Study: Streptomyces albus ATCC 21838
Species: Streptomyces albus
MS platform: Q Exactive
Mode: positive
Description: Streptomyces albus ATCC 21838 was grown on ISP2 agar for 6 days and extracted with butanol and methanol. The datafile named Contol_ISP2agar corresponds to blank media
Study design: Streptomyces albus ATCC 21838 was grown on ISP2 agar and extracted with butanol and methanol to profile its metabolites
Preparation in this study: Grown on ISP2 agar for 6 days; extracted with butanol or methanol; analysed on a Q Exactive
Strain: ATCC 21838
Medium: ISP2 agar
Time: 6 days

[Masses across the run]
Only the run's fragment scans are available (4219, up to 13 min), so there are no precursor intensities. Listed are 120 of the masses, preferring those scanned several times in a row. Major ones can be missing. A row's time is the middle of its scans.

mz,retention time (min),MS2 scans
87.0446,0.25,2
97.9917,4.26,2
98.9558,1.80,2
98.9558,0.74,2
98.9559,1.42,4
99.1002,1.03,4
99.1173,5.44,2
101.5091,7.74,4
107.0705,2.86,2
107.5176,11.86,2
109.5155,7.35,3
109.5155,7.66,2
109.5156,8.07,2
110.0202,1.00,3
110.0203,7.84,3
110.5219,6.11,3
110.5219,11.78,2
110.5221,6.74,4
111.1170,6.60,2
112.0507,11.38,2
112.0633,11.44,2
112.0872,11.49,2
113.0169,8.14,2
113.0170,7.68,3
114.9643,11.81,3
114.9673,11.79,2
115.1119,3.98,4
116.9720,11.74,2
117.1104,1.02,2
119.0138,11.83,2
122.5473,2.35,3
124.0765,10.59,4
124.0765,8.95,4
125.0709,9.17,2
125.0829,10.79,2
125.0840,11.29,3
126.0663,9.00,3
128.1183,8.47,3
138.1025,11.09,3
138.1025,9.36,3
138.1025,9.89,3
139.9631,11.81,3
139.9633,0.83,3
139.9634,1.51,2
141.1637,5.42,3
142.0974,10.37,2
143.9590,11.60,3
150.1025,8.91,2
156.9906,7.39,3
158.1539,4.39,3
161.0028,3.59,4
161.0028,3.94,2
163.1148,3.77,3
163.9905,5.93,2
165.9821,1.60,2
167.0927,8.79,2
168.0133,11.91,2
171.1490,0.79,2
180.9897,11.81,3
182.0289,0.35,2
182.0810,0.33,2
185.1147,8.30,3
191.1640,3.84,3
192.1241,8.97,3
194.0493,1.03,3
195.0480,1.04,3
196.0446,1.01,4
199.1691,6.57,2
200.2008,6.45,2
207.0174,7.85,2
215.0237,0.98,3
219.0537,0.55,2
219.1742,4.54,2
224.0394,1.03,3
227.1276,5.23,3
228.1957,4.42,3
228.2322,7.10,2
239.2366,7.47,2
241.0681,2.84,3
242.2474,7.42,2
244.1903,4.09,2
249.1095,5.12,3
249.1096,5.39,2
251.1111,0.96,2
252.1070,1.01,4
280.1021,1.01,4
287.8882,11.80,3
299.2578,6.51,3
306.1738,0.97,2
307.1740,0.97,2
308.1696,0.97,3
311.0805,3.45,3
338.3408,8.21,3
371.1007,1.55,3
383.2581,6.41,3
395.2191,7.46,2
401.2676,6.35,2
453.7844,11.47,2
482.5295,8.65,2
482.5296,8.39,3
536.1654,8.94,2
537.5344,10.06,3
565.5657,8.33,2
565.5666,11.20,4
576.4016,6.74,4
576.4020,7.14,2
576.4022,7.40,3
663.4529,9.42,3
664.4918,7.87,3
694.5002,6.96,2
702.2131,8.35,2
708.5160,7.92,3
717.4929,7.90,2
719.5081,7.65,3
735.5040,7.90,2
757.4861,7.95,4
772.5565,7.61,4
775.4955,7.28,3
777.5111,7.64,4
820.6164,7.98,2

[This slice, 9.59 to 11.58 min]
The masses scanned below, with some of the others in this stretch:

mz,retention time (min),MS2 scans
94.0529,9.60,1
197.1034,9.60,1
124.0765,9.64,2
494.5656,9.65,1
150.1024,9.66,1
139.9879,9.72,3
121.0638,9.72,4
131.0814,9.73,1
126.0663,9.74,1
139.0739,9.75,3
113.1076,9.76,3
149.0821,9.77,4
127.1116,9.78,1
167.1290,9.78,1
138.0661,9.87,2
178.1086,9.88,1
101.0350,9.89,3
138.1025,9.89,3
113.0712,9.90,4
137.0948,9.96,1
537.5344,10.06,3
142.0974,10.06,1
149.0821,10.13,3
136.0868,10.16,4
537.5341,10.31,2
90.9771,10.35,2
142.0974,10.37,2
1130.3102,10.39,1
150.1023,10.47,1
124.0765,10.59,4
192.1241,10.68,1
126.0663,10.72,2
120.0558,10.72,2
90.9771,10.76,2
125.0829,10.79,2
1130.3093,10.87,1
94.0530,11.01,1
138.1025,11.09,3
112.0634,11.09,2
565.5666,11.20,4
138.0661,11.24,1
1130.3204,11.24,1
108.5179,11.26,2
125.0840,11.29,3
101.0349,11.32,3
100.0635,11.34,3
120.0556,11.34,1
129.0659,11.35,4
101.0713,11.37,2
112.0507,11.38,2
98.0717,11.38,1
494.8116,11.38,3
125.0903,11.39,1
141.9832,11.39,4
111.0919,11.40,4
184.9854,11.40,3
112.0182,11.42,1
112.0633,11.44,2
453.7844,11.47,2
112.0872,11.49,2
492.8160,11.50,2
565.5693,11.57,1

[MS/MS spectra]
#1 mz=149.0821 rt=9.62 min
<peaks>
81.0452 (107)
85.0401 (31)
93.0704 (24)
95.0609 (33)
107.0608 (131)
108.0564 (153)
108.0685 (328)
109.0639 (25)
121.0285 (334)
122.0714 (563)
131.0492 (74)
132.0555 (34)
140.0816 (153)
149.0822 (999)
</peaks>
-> Likely formula C7H8N4 ([M+H]+, ion C7H9N4+).
Fragment ions:
81.0452 = C4H5N2+
95.0609 = C5H7N2+
107.0608 = C6H7N2+
108.0564 = C5H6N3+
108.0685 = C6H8N2+•
122.0714 = C6H8N3+
149.0822 = precursor

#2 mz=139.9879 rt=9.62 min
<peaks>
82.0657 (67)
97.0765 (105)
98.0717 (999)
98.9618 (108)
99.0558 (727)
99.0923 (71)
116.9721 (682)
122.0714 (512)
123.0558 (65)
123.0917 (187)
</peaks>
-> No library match. Formula: undetermined.

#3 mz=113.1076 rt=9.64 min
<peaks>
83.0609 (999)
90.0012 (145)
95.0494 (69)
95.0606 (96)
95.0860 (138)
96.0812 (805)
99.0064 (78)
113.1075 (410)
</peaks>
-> Likely formula C6H12N2 ([M+H]+, ion C6H13N2+).
Fragment ions:
83.0609 = C4H7N2+
96.0812 = C6H10N+
113.1075 = precursor

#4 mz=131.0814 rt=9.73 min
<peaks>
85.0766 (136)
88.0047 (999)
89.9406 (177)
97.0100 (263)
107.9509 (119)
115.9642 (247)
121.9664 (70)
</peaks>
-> Best ion formula, uncertain: C5H11N2O2+. Much of the strong signal is not assigned to this ion.

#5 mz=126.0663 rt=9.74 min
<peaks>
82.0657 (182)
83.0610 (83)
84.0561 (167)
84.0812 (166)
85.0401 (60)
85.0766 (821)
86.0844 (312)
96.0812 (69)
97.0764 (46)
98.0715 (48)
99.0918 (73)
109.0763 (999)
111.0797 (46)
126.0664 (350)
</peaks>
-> Likely formula C5H7N3O ([M+H]+, ion C5H8N3O+).

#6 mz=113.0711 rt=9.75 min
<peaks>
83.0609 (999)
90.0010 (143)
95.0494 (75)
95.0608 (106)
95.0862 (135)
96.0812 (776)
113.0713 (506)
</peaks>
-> Likely formula C5H8N2O ([M+H]+, ion C5H9N2O+).
Possible structures for C5H8N2O [M+H]+ (probability):
(1-methylpyrazol-4-yl)methanol, Cn1cc(CO)cn1 (7%)
2H-pyrimidin-1-ylmethanol, OCN1C=CC=NC1 (5%)
(2-methylpyrazol-3-yl)methanol, Cn1nccc1CO (4%)
(4-methylpyrazol-1-yl)methanol, Cc1cnn(CO)c1 (4%)
other (80%)
Fragment ions:
83.0609 = C4H7N2+
95.0608 = C5H7N2+
113.0713 = precursor

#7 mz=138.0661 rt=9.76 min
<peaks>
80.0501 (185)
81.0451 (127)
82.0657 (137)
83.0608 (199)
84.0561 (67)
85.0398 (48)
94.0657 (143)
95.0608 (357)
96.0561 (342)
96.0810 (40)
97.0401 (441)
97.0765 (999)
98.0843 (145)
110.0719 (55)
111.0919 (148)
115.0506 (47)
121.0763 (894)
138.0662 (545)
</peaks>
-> Best ion formula, uncertain: C6H8N3O+.

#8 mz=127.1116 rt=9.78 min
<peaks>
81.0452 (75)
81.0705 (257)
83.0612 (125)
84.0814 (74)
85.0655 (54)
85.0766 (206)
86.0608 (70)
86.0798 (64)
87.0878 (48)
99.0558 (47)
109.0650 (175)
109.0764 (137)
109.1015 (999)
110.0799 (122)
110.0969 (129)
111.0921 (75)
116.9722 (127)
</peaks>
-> Best ion formula, uncertain: C8H15O+. Another ion of the same compound would help confirm this.
Fragment ions:
81.0705 = C6H9+
85.0655 = C5H9O+
109.1015 = C8H13+

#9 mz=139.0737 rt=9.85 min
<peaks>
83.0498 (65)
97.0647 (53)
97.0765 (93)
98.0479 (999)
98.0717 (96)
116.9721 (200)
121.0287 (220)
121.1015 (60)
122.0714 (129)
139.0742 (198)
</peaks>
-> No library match. Formula: undetermined. By mass alone: 122.0714 C6H8N3+, 97.0765 C5H9N2+, 83.0498 C5H7O+.

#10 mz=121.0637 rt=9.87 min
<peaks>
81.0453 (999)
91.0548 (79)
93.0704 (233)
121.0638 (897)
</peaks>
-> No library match. Formula: undetermined. By mass alone: 93.0704 C7H9+, 91.0548 C7H7+, 81.0453 C4H5N2+.

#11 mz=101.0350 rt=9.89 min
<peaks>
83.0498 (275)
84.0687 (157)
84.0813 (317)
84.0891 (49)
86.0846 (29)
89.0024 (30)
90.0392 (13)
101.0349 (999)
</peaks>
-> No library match. Formula: undetermined.

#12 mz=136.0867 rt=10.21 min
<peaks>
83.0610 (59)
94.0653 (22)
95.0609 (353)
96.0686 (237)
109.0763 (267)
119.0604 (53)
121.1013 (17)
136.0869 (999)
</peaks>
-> Ion formula C7H10N3+; adduct and structure open.
Fragment ions:
83.0610 = C4H7N2+
94.0653 = C6H8N+
95.0609 = C5H7N2+
109.0763 = C6H9N2+
119.0604 = C7H7N2+
136.0869 = precursor

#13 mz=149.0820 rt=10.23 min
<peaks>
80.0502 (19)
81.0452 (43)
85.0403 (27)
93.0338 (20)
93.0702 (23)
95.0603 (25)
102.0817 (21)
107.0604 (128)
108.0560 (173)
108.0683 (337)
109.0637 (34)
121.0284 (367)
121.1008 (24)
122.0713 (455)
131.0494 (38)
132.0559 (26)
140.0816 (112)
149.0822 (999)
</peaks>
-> Ion formula C7H9N4+; adduct and structure open.
Fragment ions:
80.0502 = C5H6N+
81.0452 = C4H5N2+
95.0603 = C5H7N2+
107.0604 = C6H7N2+
108.0560 = C5H6N3+
108.0683 = C6H8N2+•
122.0713 = C6H8N3+
132.0559 = C7H6N3+
149.0822 = precursor

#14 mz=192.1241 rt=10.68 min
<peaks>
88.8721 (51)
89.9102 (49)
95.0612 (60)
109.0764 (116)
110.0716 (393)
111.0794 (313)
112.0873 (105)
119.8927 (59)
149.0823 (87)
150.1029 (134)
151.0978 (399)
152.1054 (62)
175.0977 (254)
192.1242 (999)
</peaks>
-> Ion formula C9H14N5+; adduct and structure open.
Fragment ions:
95.0612 = C5H7N2+
109.0764 = C6H9N2+
110.0716 = C5H8N3+
112.0873 = C5H10N3+
149.0823 = C7H9N4+
150.1029 = C8H12N3+
151.0978 = C7H11N4+
152.1054 = C7H12N4+•
175.0977 = C9H11N4+
192.1242 = precursor

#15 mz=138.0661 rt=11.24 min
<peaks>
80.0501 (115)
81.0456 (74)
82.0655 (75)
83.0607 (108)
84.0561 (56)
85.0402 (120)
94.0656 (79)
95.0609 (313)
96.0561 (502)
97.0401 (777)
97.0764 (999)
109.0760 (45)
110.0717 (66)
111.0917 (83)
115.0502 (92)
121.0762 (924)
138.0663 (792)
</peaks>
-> Best ion formula, uncertain: C6H8N3O+.
Fragment ions:
80.0501 = C5H6N+
81.0456 = C4H5N2+
82.0655 = C5H8N+
83.0607 = C4H7N2+
84.0561 = C3H6N3+
85.0402 = C3H5N2O+
95.0609 = C5H7N2+
96.0561 = C4H6N3+
97.0401 = C4H5N2O+
110.0717 = C5H8N3+
138.0663 = precursor

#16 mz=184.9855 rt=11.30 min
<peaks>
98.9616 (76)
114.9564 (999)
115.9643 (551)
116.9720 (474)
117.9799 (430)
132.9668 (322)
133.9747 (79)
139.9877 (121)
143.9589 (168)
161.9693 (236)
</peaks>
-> Reads as inorganic or metal-containing ion.

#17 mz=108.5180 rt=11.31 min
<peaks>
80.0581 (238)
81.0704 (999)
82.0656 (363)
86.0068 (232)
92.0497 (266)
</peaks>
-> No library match. Formula: undetermined.

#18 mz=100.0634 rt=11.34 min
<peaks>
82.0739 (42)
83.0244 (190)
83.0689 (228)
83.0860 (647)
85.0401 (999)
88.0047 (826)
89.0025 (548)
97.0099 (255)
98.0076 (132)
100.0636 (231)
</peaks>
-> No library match. Formula: undetermined. By mass alone: 85.0401 C3H5N2O+.

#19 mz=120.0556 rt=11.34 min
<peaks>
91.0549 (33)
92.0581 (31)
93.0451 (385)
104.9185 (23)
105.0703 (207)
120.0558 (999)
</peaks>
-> Likely formula C6H5N3 ([M+H]+, ion C6H6N3+).
Possible structures for C6H5N3 [M+H]+ (probability):
1H-imidazo[4,5-b]pyridine, c1cnc2nc[nH]c2c1 (5%)
7H-pyrrolo[2,3-d]pyrimidine, c1ncc2cc[nH]c2n1 (4%)
Pyrazolopyrimidine, c1cnc2ccnn2c1 (3%)
other (88%)
Fragment ions:
93.0451 = C5H5N2+
120.0558 = precursor

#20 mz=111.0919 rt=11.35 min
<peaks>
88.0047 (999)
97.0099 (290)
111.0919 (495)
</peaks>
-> Best ion formula, uncertain: C6H11N2+. Much of the strong signal is not assigned to this ion.

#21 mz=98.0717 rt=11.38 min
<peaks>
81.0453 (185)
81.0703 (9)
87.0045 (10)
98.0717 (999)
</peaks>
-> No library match. Ranked ion formulas (unconfirmed): C4H8N3+ 0.77. The first would be C4H7N3 as [M+H]+. Losses from the precursor: NH3 to 81.0453. By mass alone: 81.0453 C4H5N2+.

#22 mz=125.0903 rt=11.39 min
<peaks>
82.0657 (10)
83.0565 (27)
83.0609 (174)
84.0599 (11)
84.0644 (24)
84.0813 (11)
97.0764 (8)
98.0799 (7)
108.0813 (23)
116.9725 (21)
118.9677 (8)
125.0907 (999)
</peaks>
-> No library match. Formula: undetermined.

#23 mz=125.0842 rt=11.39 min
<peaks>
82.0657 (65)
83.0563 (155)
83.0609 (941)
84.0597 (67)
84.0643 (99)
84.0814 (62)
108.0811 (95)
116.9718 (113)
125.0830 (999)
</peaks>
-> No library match. Formula: undetermined. By mass alone: 108.0811 C7H10N+, 84.0814 C5H10N+, 83.0609 C4H7N2+, 82.0657 C5H8N+.

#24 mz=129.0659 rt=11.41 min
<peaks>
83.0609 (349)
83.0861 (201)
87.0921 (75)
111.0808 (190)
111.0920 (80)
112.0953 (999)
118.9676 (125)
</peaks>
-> Best ion formula, uncertain: C5H9N2O2+. Much of the strong signal is not assigned to this ion.

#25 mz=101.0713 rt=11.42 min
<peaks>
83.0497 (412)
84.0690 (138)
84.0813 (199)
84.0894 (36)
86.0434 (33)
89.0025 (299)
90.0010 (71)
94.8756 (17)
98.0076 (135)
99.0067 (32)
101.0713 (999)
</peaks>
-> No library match. Formula: undetermined.

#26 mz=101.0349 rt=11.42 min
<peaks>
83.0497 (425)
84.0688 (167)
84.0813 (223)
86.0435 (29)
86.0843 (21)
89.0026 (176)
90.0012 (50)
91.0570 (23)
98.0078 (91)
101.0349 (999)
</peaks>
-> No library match. Formula: undetermined.

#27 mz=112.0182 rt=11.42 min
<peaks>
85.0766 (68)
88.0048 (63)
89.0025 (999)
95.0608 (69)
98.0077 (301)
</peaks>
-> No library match. Formula: undetermined.

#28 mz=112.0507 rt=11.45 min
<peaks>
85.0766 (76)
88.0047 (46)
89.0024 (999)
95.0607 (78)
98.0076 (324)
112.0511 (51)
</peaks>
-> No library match. Formula: undetermined.

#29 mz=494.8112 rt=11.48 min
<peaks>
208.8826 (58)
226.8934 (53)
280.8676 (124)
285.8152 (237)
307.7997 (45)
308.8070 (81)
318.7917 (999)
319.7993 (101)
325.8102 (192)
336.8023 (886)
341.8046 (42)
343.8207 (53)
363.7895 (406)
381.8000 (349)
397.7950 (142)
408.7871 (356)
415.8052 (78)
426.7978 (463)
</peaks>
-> Reads as inorganic or metal-containing ion.

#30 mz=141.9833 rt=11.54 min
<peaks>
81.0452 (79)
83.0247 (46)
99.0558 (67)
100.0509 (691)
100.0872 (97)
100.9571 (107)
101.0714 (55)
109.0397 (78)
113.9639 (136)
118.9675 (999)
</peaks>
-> Reads as inorganic or metal-containing ion. This scan alone may not settle the call.

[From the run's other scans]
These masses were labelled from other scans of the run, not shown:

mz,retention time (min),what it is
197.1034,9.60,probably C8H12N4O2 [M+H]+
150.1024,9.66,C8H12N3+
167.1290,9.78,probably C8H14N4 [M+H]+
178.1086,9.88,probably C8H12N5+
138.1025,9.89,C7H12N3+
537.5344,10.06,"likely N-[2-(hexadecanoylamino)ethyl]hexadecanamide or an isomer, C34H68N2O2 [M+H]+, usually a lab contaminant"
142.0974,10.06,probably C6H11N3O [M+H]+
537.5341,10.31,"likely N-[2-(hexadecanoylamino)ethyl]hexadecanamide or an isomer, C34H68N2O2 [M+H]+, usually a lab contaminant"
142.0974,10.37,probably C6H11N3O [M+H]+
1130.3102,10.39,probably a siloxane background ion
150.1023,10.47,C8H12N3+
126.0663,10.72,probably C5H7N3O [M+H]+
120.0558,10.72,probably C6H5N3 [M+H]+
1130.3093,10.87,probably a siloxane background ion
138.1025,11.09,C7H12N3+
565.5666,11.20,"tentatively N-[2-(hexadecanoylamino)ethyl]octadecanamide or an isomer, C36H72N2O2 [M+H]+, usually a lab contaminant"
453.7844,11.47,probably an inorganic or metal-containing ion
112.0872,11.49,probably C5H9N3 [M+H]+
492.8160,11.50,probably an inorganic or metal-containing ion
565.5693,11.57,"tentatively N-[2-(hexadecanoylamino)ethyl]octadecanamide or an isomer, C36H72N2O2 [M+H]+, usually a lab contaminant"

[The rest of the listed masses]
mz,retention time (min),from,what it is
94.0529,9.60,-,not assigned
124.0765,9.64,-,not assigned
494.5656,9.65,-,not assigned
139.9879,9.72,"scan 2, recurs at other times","not assigned (perhaps background, or a peak's tail)"
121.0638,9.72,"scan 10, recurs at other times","not assigned (perhaps background, or a peak's tail)"
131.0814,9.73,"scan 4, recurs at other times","tentatively C5H11N2O2+ (the spectrum may be mixed) (perhaps background, or a peak's tail)"
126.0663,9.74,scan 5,probably C5H7N3O [M+H]+
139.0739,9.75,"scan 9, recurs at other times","not assigned (perhaps background, or a peak's tail)"
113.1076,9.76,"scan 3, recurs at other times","probably C6H12N2 [M+H]+ (perhaps background, or a peak's tail)"
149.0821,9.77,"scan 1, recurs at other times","probably C7H8N4 [M+H]+ (perhaps background, or a peak's tail)"
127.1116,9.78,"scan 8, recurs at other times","tentatively C8H15O+ (perhaps background, or a peak's tail)"
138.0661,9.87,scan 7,tentatively C6H8N3O+
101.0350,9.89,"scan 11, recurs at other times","not assigned (perhaps background, or a peak's tail)"
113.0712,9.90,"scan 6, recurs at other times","probably C5H8N2O [M+H]+ (perhaps background, or a peak's tail)"
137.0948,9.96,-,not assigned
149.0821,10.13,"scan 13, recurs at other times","C7H9N4+ (perhaps background, or a peak's tail)"
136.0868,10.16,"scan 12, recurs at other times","C7H10N3+ (perhaps background, or a peak's tail)"
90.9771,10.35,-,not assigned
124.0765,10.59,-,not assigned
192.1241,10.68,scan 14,C9H14N5+
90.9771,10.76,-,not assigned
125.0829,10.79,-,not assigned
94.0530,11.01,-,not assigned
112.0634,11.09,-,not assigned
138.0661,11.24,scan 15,tentatively C6H8N3O+
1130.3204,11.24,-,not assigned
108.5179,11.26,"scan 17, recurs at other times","not assigned (perhaps background, or a peak's tail)"
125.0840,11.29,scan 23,not assigned
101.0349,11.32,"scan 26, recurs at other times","not assigned (perhaps background, or a peak's tail)"
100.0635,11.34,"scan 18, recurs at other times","not assigned (perhaps background, or a peak's tail)"
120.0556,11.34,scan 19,probably C6H5N3 [M+H]+
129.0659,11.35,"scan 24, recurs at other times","tentatively C5H9N2O2+ (the spectrum may be mixed) (perhaps background, or a peak's tail)"
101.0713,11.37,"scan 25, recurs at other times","not assigned (perhaps background, or a peak's tail)"
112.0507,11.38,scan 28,not assigned
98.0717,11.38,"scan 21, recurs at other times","not assigned (perhaps background, or a peak's tail)"
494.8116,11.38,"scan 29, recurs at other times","probably an inorganic or metal-containing ion (perhaps background, or a peak's tail)"
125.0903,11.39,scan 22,not assigned
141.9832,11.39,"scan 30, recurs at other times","probably an inorganic or metal-containing ion (perhaps background, or a peak's tail)"
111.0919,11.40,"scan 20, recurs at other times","tentatively C6H11N2+ (the spectrum may be mixed) (perhaps background, or a peak's tail)"
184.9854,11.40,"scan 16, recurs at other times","probably an inorganic or metal-containing ion (perhaps background, or a peak's tail)"
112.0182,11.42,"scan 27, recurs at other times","not assigned (perhaps background, or a peak's tail)"
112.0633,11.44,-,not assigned